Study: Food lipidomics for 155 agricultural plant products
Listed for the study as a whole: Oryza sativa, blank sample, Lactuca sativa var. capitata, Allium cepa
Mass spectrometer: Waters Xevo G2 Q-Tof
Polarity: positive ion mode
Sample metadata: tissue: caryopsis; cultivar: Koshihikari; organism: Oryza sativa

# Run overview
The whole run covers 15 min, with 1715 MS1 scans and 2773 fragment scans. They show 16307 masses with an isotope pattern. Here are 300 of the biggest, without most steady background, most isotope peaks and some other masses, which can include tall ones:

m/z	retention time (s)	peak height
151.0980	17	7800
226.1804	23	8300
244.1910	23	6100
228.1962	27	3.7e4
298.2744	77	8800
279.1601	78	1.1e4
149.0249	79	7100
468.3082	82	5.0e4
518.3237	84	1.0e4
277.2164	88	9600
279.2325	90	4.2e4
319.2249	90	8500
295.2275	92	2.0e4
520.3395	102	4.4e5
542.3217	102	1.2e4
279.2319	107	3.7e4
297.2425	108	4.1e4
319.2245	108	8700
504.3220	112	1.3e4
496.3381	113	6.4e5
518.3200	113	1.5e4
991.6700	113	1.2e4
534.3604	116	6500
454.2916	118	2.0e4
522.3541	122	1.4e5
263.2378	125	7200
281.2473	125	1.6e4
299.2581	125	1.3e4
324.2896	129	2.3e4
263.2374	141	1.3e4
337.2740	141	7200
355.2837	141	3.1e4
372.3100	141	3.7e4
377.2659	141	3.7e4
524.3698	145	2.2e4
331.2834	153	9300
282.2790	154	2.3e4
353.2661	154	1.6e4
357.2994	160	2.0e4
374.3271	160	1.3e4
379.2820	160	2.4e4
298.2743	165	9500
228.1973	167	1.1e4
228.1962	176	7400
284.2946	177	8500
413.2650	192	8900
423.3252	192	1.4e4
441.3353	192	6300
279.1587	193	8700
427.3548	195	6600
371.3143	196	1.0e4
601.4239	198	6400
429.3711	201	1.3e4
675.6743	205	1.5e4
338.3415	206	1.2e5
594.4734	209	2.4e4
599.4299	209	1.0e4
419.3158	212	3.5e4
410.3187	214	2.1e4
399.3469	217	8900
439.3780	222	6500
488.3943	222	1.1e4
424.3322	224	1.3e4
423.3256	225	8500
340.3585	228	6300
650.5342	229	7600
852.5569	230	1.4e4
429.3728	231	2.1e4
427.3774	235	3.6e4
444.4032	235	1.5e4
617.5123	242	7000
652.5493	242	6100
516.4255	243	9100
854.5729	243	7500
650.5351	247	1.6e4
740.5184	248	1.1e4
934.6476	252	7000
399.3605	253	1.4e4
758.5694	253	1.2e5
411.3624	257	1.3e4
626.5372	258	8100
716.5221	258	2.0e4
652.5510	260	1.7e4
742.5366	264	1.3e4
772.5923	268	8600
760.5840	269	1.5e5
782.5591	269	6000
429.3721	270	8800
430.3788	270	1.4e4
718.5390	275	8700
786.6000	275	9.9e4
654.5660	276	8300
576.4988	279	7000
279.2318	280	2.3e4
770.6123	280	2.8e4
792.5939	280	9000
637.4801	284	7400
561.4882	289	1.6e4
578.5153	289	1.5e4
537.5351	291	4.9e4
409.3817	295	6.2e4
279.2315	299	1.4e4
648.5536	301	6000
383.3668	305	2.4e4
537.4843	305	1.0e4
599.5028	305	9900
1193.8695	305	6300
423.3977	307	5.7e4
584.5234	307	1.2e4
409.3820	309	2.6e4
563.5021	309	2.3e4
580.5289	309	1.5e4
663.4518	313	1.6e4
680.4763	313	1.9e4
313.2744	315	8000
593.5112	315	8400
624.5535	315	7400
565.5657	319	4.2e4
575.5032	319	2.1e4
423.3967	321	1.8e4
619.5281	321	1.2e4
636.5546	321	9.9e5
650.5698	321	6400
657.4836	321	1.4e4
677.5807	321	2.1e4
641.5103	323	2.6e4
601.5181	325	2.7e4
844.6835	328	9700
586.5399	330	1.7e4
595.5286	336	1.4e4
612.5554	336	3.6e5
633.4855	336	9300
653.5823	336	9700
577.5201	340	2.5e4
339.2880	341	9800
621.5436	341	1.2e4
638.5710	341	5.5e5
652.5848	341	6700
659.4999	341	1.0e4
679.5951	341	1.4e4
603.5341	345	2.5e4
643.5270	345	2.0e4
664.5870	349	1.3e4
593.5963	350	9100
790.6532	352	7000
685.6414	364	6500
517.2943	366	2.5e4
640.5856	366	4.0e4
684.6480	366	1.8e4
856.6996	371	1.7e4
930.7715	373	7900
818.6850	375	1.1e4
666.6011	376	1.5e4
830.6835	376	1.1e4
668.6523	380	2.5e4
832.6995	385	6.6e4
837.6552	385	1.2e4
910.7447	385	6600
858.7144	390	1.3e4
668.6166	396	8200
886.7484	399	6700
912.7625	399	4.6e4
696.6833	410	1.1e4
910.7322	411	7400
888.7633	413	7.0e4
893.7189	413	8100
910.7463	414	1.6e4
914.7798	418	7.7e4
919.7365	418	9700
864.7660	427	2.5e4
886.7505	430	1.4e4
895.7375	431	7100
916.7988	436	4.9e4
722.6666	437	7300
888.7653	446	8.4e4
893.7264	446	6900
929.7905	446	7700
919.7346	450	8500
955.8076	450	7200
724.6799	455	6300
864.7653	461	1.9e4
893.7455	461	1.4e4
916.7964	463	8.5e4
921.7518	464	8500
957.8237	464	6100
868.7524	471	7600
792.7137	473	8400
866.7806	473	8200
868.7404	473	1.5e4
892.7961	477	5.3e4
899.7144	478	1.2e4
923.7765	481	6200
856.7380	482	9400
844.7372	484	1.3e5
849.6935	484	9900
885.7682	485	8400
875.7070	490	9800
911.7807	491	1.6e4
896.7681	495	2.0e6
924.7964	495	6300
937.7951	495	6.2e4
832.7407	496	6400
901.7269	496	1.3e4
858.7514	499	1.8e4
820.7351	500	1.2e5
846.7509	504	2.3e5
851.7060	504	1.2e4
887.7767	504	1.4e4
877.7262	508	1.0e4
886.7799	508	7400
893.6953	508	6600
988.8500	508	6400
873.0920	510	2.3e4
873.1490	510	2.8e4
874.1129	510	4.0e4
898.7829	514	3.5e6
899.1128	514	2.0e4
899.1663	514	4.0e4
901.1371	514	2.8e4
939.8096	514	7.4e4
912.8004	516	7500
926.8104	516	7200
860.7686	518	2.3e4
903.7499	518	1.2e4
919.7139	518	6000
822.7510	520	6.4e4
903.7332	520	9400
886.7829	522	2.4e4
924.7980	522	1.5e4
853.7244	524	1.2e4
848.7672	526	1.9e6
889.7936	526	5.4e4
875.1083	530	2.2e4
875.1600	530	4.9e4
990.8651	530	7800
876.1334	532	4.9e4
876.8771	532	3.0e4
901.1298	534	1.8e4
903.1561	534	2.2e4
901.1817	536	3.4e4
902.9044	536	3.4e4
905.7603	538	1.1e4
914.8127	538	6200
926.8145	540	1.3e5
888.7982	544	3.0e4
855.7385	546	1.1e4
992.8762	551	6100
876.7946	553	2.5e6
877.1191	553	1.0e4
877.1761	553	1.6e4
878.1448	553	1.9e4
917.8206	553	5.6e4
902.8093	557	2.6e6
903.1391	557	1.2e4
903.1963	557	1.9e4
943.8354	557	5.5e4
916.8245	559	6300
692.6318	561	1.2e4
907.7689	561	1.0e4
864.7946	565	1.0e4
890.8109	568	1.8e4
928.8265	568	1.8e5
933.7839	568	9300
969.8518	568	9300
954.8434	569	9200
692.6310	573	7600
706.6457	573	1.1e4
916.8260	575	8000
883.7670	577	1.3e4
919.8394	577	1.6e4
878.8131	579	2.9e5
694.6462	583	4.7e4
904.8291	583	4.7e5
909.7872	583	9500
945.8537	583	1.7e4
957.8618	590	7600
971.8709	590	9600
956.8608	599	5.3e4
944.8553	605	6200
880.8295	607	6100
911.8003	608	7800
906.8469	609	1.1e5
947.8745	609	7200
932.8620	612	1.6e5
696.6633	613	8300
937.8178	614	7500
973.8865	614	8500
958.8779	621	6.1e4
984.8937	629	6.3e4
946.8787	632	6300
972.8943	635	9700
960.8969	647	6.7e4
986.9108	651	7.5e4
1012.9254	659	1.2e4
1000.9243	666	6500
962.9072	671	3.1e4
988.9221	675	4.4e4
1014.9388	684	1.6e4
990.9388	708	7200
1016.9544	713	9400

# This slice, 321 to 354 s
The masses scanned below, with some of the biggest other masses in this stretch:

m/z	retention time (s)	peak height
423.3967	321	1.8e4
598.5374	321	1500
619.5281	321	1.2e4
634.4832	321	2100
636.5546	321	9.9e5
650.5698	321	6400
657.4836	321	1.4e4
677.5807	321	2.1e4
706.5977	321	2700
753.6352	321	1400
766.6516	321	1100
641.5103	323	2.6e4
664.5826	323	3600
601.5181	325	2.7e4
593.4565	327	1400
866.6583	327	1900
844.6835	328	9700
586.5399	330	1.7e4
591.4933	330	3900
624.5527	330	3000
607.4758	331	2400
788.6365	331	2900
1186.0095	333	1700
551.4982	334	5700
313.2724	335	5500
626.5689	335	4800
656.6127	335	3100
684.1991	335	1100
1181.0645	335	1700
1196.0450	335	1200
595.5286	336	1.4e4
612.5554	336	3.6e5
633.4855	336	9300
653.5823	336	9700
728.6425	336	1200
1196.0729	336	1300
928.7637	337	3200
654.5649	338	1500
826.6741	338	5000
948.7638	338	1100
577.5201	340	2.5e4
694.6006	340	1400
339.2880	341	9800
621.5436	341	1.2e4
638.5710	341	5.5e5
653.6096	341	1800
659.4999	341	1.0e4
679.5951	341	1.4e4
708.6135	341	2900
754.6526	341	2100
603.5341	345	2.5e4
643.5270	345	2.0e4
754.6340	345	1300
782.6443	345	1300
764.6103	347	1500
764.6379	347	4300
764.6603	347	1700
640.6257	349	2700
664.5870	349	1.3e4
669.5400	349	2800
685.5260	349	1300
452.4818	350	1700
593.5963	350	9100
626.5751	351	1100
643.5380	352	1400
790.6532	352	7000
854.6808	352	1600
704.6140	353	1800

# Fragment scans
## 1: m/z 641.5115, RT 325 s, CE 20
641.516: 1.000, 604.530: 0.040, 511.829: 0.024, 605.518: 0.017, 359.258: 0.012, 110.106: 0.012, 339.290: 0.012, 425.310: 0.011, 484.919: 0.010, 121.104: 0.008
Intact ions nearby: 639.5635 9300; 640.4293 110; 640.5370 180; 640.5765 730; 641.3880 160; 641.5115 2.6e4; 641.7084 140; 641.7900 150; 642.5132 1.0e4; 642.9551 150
Best ion formula, uncertain: C39H70NaO5+. A better scan would help confirm this.

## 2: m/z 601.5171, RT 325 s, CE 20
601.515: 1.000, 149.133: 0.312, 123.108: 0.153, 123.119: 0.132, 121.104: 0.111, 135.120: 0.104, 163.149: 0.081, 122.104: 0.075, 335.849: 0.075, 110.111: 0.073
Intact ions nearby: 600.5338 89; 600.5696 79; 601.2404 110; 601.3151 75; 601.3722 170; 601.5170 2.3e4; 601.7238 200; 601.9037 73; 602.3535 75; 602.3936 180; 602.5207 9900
Best ion formula, uncertain: C39H69O4+.

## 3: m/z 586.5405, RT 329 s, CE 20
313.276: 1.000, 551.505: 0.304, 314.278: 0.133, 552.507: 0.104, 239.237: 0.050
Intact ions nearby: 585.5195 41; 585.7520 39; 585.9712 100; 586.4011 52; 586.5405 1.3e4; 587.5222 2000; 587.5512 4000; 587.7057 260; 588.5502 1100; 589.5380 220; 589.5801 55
The ion is C35H72NO5+. Class: Glycerolipids.
Peaks:
  551.505: C35H67O4+
  239.237: C16H31O+

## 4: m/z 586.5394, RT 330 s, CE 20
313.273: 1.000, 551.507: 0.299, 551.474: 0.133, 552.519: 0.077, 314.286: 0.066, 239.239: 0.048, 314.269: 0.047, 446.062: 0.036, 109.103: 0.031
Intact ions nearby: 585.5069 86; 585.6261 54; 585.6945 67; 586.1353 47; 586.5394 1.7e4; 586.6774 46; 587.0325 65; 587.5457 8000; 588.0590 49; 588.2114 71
Level 3: DG 16:0_16:0 | C35H68O5 | [M+NH4]+. Branching and the place of the chain on the backbone are not determined.
Peaks:
  551.507: C35H67O4+
  314.286: C22H36N+
  314.269: C18H36NO3+
  313.273: C19H37O3+
  239.239: C16H31O+

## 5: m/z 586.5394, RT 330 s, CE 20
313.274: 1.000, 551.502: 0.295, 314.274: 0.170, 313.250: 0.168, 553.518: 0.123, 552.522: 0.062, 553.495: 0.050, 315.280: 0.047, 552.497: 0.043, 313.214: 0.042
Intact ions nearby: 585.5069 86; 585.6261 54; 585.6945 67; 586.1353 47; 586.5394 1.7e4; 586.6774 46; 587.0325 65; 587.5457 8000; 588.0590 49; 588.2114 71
Fragments are those of a diacylglycerol. Mass fits DG 16:0_16:0, C35H68O5, as [M+NH4]+.
Peaks:
  552.497: C34H66NO4+
  551.502: C35H67O4+
  313.274: C19H37O3+

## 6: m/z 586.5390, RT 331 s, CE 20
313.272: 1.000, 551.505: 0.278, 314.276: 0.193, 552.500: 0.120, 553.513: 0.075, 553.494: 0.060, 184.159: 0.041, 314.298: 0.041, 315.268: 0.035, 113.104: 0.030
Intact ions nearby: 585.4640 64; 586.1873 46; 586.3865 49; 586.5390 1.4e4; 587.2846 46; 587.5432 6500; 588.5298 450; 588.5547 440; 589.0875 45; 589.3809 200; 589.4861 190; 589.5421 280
diacylglycerol; DG 16:0_16:0; C35H68O5; [M+NH4]+.
Peaks:
  552.500: C34H66NO4+
  551.505: C35H67O4+
  313.272: C19H37O3+

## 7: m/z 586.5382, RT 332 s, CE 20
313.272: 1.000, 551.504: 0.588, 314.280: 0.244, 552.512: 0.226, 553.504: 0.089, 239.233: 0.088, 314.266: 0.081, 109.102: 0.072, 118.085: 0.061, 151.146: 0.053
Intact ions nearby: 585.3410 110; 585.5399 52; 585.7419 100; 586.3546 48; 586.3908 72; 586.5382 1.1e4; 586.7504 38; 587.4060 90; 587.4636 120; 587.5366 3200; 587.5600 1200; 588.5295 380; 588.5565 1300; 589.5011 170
Lipid: DG 16:0_16:0 (C35H68O5, [M+NH4]+).
Peaks:
  551.504: C35H67O4+
  313.272: C19H37O3+
  118.085: C5H12NO2+
  109.102: C8H13+

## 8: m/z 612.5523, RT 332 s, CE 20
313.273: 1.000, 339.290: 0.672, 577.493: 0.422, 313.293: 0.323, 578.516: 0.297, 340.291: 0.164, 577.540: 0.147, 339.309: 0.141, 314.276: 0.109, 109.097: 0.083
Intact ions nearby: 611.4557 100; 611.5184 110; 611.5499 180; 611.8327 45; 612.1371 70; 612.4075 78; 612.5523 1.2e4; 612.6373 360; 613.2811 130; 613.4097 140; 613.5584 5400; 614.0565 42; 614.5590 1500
The ion is C37H74NO5+. Class: Glycerolipids.
Peaks:
  578.516: C36H68NO4+
  339.290: C21H39O3+
  313.273: C19H37O3+

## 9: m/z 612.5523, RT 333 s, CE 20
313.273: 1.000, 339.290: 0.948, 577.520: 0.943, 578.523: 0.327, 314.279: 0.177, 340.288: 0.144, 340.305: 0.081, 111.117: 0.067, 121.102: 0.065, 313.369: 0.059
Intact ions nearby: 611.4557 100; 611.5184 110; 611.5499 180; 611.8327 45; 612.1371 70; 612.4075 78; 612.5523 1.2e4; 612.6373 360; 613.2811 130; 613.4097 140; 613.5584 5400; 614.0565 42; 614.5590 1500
Fragments are those of a diacylglycerol. Mass fits DG 16:0_18:1, C37H70O5, as [M+NH4]+. Chain lengths come from the fragments; sn-positions and double-bond positions are open.
Peaks:
  577.520: C37H69O4+
  339.290: C21H39O3+
  313.273: C19H37O3+
  121.102: C9H13+
  111.117: C8H15+

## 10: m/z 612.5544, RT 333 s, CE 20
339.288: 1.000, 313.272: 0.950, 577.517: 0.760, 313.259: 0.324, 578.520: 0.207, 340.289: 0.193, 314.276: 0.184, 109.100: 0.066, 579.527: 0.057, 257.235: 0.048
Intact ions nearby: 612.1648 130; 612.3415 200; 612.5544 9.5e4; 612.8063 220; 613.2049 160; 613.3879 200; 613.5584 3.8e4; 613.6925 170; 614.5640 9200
The ion is C37H74NO5+.
Peaks:
  577.517: C37H69O4+
  339.288: C21H39O3+
  313.272: C19H37O3+

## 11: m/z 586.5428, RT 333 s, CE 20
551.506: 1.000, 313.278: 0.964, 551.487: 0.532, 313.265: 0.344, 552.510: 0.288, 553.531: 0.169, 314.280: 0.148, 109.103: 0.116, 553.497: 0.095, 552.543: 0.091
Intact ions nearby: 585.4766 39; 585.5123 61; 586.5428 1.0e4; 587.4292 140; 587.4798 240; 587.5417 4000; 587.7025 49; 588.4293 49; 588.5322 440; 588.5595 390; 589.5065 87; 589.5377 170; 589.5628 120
The ion is C35H72NO5+. Class: Glycerolipids.
Peaks:
  551.506: C35H67O4+

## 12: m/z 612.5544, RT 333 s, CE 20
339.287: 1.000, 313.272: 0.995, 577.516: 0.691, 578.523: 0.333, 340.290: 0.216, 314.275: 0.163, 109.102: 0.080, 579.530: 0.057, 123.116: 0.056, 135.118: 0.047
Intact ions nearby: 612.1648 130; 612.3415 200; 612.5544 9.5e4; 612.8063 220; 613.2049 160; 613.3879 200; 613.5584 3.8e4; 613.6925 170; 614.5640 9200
diacylglycerol; DG 16:0_18:1; C37H70O5; [M+NH4]+.
Peaks:
  577.516: C37H69O4+
  339.287: C21H39O3+
  313.272: C19H37O3+
  123.116: C9H15+
  109.102: C8H13+

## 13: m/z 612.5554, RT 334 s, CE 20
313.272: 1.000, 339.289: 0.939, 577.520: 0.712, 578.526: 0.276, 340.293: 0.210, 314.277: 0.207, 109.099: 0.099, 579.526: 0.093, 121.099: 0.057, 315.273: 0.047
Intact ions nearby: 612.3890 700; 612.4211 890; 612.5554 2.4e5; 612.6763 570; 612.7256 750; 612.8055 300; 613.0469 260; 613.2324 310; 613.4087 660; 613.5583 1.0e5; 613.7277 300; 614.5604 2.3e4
Level 3: DG 16:0_18:1 | C37H70O5 | [M+NH4]+.
Peaks:
  577.520: C37H69O4+
  339.289: C21H39O3+
  313.272: C19H37O3+

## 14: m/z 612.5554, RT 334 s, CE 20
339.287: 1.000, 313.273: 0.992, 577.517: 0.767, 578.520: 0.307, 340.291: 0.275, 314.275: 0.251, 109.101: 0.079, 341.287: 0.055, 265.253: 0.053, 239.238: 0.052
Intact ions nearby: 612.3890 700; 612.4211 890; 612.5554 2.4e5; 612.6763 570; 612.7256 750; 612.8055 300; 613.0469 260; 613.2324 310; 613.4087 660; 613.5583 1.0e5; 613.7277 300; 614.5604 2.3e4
[M+NH4]+ of DG 16:0_18:1, C37H70O5 (rule-based lipid annotation). Double-bond positions are not determined.
Peaks:
  577.517: C37H69O4+
  339.287: C21H39O3+
  313.273: C19H37O3+
  265.253: C18H33O+
  239.238: C16H31O+
  109.101: C8H13+

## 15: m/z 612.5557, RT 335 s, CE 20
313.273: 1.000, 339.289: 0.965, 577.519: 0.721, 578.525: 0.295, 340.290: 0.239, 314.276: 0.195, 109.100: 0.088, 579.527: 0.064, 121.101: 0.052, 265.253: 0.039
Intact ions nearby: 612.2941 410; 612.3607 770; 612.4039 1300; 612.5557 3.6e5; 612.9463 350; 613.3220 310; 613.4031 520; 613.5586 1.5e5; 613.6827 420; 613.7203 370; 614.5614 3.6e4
DG 16:0_18:1, C37H70O5, [M+NH4]+; diacylglycerol by its class-specific fragments.
Peaks:
  577.519: C37H69O4+
  339.289: C21H39O3+
  313.273: C19H37O3+
  121.101: C9H13+
  109.100: C8H13+

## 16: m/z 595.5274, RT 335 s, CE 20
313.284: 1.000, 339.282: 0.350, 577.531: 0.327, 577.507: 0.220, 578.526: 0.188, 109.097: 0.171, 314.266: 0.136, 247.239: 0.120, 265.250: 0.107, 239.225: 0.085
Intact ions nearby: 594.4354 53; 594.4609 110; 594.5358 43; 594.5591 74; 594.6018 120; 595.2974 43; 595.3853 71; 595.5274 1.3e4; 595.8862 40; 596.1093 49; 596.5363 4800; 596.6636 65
Comes out with scan 9, and together they fit one molecule, C37H70O5, as [M+NH4]+ there and [M+H]+ here. So this ion is probably C37H71O5+.

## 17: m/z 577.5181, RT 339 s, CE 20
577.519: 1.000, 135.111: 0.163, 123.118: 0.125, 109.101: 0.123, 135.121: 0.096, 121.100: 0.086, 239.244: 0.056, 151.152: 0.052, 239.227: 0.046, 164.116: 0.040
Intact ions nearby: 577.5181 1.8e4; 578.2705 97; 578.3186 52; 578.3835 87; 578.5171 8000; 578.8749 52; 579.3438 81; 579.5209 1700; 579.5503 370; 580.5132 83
Best ion formula, uncertain: C37H69O4+.

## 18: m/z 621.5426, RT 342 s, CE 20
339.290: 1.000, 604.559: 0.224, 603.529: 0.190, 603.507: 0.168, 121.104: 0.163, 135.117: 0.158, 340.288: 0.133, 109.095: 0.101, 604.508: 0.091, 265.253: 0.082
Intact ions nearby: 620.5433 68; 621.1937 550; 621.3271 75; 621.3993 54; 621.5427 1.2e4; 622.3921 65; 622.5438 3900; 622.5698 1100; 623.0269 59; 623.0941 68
Ion C39H73O5+, likely [M+H]+ of C39H72O5; structure open.
Peaks:
  339.290: C21H39O3+
  265.253: C18H33O+
  135.117: C10H15+

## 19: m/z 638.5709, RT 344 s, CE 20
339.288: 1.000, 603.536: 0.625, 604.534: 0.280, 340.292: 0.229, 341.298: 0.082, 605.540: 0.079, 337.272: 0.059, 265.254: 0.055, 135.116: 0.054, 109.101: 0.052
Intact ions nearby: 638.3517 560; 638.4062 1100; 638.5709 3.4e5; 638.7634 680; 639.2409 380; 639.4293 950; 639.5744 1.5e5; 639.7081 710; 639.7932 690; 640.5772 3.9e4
Appears at about the same time as scan 18, and together they fit one molecule, C39H72O5, as [M+H]+ there and [M+NH4]+ here. The ion is then C39H76NO5+.
Peaks:
  604.534: C38H70NO4+
  603.536: C39H71O4+
  339.288: C21H39O3+
  337.272: C21H37O3+
  265.254: C18H33O+
  135.116: C10H15+
  109.101: C8H13+

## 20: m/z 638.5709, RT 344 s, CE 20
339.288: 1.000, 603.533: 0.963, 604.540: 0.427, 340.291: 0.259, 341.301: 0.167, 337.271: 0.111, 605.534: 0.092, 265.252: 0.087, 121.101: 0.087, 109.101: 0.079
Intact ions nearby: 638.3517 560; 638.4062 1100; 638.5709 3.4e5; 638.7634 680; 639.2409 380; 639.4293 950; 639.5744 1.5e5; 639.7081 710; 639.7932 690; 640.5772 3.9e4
Comes out with scan 18, and together they fit one molecule, C39H72O5, as [M+H]+ there and [M+NH4]+ here. [M+NH4]+ of DG 18:1_18:1, C39H72O5 (rule-based lipid annotation).
Peaks:
  603.533: C39H71O4+
  339.288: C21H39O3+
  337.271: C21H37O3+
  265.252: C18H33O+
  121.101: C9H13+
  109.101: C8H13+

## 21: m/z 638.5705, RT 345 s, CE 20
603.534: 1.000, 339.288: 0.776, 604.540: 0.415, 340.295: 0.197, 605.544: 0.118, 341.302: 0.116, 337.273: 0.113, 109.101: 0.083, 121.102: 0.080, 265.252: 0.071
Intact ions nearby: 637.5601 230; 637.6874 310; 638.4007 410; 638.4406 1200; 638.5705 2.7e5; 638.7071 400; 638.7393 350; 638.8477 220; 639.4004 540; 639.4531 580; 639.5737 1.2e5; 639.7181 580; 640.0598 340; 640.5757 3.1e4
Elutes with scan 18, and the two masses fit one molecule, C39H72O5, as [M+H]+ there and [M+NH4]+ here. diacylglycerol; DG 18:1_18:1; C39H72O5; [M+NH4]+.
Peaks:
  603.534: C39H71O4+
  339.288: C21H39O3+
  337.273: C21H37O3+
  265.252: C18H33O+
  121.102: C9H13+
  109.101: C8H13+

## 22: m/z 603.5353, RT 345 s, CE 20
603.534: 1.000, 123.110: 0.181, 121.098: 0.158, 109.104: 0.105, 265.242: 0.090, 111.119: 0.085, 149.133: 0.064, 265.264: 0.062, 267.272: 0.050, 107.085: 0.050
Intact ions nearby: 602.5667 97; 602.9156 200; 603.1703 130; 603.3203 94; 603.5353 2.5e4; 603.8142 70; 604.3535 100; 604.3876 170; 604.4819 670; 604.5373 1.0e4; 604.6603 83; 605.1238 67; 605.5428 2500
Best ion formula, uncertain: C39H71O4+.

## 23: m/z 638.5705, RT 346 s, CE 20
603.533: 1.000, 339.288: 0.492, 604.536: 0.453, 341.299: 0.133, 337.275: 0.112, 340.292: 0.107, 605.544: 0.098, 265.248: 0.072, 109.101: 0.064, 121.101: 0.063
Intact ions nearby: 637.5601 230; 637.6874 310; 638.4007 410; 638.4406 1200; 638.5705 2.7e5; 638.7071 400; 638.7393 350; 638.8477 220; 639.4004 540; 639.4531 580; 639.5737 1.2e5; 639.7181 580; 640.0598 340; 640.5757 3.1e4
Comes out with scan 18, and the two masses fit one molecule, C39H72O5, as [M+H]+ there and [M+NH4]+ here. [M+NH4]+ of DG 18:1_18:1, C39H72O5 (rule-based lipid annotation).
Peaks:
  603.533: C39H71O4+
  339.288: C21H39O3+
  337.275: C21H37O3+
  121.101: C9H13+
  109.101: C8H13+

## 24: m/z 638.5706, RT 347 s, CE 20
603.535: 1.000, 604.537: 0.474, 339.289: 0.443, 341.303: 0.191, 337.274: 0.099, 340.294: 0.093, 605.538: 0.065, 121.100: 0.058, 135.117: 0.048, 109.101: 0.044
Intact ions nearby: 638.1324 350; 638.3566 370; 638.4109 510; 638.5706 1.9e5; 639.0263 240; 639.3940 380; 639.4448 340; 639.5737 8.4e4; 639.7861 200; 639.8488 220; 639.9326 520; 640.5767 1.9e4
Elutes with scan 18, and together they fit one molecule, C39H72O5, as [M+H]+ there and [M+NH4]+ here. Lipid: DG 36:2 (C39H72O5, [M+NH4]+).
Peaks:
  603.535: C39H71O4+
  341.303: C21H41O3+
  339.289: C21H39O3+
  337.274: C21H37O3+
  135.117: C10H15+
  109.101: C8H13+

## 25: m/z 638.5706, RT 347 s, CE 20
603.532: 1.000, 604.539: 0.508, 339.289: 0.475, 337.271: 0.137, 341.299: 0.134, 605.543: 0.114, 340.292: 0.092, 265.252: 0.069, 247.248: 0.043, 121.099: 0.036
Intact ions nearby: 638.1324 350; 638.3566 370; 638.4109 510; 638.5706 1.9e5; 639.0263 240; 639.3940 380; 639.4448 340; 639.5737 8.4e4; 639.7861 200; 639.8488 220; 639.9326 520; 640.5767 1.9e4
Elutes with scan 18, and the two masses fit one molecule, C39H72O5, as [M+H]+ there and [M+NH4]+ here. The fragments point to diacylglycerol: DG 18:1_18:1, C39H72O5, [M+NH4]+.
Peaks:
  603.532: C39H71O4+
  339.289: C21H39O3+
  265.252: C18H33O+

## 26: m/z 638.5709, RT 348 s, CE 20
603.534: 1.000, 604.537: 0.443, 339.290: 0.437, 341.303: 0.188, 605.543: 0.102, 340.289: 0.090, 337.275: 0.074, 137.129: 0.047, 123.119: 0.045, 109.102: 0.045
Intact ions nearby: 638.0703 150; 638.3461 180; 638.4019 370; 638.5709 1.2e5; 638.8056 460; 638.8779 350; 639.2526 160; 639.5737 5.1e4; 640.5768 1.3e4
Appears at about the same time as scan 18, and the two masses fit one molecule, C39H72O5, as [M+H]+ there and [M+NH4]+ here. diacylglycerol; DG 36:2; C39H72O5; [M+NH4]+. Sum composition; the individual chains are not resolved.
Peaks:
  603.534: C39H71O4+
  341.303: C21H41O3+
  339.290: C21H39O3+
  337.275: C21H37O3+
  109.102: C8H13+

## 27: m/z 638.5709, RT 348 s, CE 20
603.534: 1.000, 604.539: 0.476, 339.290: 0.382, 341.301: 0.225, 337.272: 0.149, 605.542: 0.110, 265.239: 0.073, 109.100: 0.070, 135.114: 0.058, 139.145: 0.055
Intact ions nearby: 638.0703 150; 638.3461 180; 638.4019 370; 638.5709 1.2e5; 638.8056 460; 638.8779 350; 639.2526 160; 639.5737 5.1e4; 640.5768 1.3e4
Comes out with scan 18, and the two masses fit one molecule, C39H72O5, as [M+H]+ there and [M+NH4]+ here. Level 3: DG 36:2 | C39H72O5 | [M+NH4]+.
Peaks:
  603.534: C39H71O4+
  339.290: C21H39O3+
  337.272: C21H37O3+
  109.100: C8H13+

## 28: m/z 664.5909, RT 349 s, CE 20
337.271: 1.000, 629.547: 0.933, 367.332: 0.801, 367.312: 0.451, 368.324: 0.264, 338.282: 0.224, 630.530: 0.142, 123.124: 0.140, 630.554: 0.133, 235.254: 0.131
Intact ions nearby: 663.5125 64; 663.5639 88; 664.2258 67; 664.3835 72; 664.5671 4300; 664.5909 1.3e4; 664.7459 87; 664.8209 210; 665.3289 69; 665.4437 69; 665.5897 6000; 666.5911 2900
Best ion formula, uncertain: C41H78NO5+. A better scan would help confirm this.
Peaks:
  629.547: C41H73O4+
  338.282: C24H36N+
  337.271: C21H37O3+

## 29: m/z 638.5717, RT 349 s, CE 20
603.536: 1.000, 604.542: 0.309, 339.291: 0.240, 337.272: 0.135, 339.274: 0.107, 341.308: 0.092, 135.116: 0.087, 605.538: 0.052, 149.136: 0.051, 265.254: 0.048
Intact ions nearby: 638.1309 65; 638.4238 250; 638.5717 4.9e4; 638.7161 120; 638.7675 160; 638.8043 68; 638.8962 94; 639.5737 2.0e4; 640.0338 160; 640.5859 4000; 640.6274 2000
Comes out with scan 18, and together they fit one molecule, C39H72O5, as [M+H]+ there and [M+NH4]+ here. diacylglycerol; DG 36:2; C39H72O5; [M+NH4]+. Sum composition; the individual chains are not resolved.
Peaks:
  603.536: C39H71O4+
  339.291: C21H39O3+
  337.272: C21H37O3+
  265.254: C18H33O+
  135.116: C10H15+

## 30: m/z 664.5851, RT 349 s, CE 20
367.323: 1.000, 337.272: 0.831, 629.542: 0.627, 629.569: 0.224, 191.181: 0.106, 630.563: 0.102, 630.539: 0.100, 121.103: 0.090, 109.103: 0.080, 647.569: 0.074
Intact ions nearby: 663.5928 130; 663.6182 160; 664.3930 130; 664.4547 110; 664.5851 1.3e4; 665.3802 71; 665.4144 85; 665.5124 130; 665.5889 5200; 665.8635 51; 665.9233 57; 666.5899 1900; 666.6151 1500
The ion is C41H78NO5+.
Peaks:
  367.323: C23H43O3+
  337.272: C21H37O3+
  191.181: C14H23+
  109.103: C8H13+

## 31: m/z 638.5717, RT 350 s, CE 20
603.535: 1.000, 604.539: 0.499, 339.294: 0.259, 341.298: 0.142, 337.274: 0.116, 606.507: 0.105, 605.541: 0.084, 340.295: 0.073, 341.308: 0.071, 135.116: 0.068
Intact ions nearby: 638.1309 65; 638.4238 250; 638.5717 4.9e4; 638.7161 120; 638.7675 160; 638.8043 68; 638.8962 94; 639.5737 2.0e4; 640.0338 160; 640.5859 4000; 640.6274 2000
Elutes with scan 18, and the two masses fit one molecule, C39H72O5, as [M+H]+ there and [M+NH4]+ here. So this ion is probably C39H76NO5+.
Peaks:
  603.535: C39H71O4+
  337.274: C21H37O3+
  135.116: C10H15+

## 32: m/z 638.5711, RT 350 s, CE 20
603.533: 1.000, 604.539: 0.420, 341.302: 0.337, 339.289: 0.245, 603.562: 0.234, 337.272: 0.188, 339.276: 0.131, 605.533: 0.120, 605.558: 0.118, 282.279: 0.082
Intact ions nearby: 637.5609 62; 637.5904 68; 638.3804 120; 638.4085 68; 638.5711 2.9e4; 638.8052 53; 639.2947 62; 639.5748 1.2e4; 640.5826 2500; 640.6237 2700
Comes out with scan 18, and together they fit one molecule, C39H72O5, as [M+H]+ there and [M+NH4]+ here. The ion is then C39H76NO5+.
Peaks:
  603.533: C39H71O4+
  339.289: C21H39O3+
  337.272: C21H37O3+
  282.279: C18H36NO+

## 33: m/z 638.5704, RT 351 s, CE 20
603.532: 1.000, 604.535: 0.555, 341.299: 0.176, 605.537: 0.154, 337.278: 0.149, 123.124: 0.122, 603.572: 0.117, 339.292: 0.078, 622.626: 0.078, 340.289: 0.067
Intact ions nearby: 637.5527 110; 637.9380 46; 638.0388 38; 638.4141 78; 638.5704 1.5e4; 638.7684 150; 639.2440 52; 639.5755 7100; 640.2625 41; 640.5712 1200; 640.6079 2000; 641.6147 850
Elutes with scan 18, and the two masses fit one molecule, C39H72O5, as [M+H]+ there and [M+NH4]+ here. That would make the ion C39H76NO5+.
Peaks:
  604.535: C38H70NO4+
  603.532: C39H71O4+

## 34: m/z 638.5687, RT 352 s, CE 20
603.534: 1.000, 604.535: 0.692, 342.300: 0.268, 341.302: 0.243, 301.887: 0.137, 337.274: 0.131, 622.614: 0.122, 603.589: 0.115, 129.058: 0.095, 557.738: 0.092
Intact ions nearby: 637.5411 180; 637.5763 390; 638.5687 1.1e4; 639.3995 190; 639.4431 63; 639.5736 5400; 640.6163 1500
Comes out with scan 18, and together they fit one molecule, C39H72O5, as [M+H]+ there and [M+NH4]+ here. That would make the ion C39H76NO5+.
Peaks:
  604.535: C38H70NO4+
  603.534: C39H71O4+
  342.300: C20H40NO3+
  341.302: C21H41O3+
  337.274: C21H37O3+

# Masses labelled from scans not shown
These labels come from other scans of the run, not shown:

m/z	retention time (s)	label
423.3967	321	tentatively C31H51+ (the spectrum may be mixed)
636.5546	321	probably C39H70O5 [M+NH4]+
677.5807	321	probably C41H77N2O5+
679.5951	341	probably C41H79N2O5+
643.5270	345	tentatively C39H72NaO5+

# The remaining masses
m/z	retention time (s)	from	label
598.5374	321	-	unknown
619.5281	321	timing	probably [M+H]+ of the molecule that gives 636.5546 (C39H70O5)
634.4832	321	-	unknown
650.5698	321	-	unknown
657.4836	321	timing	probably [M+K]+ of the molecule that gives 636.5546 (C39H70O5)
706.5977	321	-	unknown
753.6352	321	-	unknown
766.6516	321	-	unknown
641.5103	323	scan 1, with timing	probably [M+Na]+ of the molecule that gives 636.5546 (C39H70O5)
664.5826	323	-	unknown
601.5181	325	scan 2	tentatively C39H69O4+
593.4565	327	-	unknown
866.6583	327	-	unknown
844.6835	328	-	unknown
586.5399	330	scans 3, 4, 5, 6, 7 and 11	DG 16:0_16:0, C35H68O5 [M+NH4]+
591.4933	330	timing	probably [M+Na]+ of the molecule that gives 586.5399 (DG 16:0_16:0)
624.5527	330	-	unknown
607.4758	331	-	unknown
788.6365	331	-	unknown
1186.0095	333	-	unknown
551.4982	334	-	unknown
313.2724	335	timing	probably an in-source fragment of the molecule that gives 612.5554 (DG 16:0_18:1)
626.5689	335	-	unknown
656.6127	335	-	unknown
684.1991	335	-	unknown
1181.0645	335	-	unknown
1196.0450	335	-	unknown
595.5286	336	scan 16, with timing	probably [M+H]+ of the molecule that gives 612.5554 (DG 16:0_18:1)
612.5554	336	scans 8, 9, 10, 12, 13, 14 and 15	DG 16:0_18:1, C37H70O5 [M+NH4]+
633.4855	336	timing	probably [M+K]+ of the molecule that gives 612.5554 (DG 16:0_18:1)
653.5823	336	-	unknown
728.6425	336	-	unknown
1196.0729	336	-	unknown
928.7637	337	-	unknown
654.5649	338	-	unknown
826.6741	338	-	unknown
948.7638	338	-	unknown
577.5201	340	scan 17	tentatively C37H69O4+
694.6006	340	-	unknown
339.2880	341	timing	probably an in-source fragment of the molecule that gives 638.5710 (DG 18:1_18:1)
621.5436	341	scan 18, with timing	probably [M+H]+ of the molecule that gives 638.5710 (DG 18:1_18:1)
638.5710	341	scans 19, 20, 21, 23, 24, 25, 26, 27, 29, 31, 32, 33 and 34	DG 18:1_18:1, C39H72O5 [M+NH4]+
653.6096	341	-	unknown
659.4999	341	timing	probably [M+K]+ of the molecule that gives 638.5710 (DG 18:1_18:1)
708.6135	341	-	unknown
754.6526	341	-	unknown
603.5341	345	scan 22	tentatively C39H71O4+
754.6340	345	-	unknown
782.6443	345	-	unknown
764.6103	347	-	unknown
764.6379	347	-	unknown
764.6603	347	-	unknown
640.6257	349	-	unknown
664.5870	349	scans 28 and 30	tentatively C41H78NO5+
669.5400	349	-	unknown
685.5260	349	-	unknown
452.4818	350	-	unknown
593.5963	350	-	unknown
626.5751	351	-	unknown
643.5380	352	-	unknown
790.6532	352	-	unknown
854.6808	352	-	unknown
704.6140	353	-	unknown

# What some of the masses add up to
- At 321 s, 4 masses probably come from one molecule, C39H70O5: 636.5546 [M+NH4]+, 619.5281 [M+H]+, 641.5103 [M+Na]+ and 657.4836 [M+K]+.
- At 330 s, 2 masses probably come from one molecule, DG 16:0_16:0 (C35H68O5): 586.5399 [M+NH4]+ and 591.4933 [M+Na]+.
- At 336 s, 4 masses probably come from one molecule, DG 16:0_18:1 (C37H70O5): 612.5554 [M+NH4]+, 595.5286 [M+H]+, 633.4855 [M+K]+ and 313.2724 fragment.
- At 341 s, 4 masses probably come from one molecule, DG 18:1_18:1 (C39H72O5): 638.5710 [M+NH4]+, 621.5436 [M+H]+, 659.4999 [M+K]+ and 339.2880 fragment.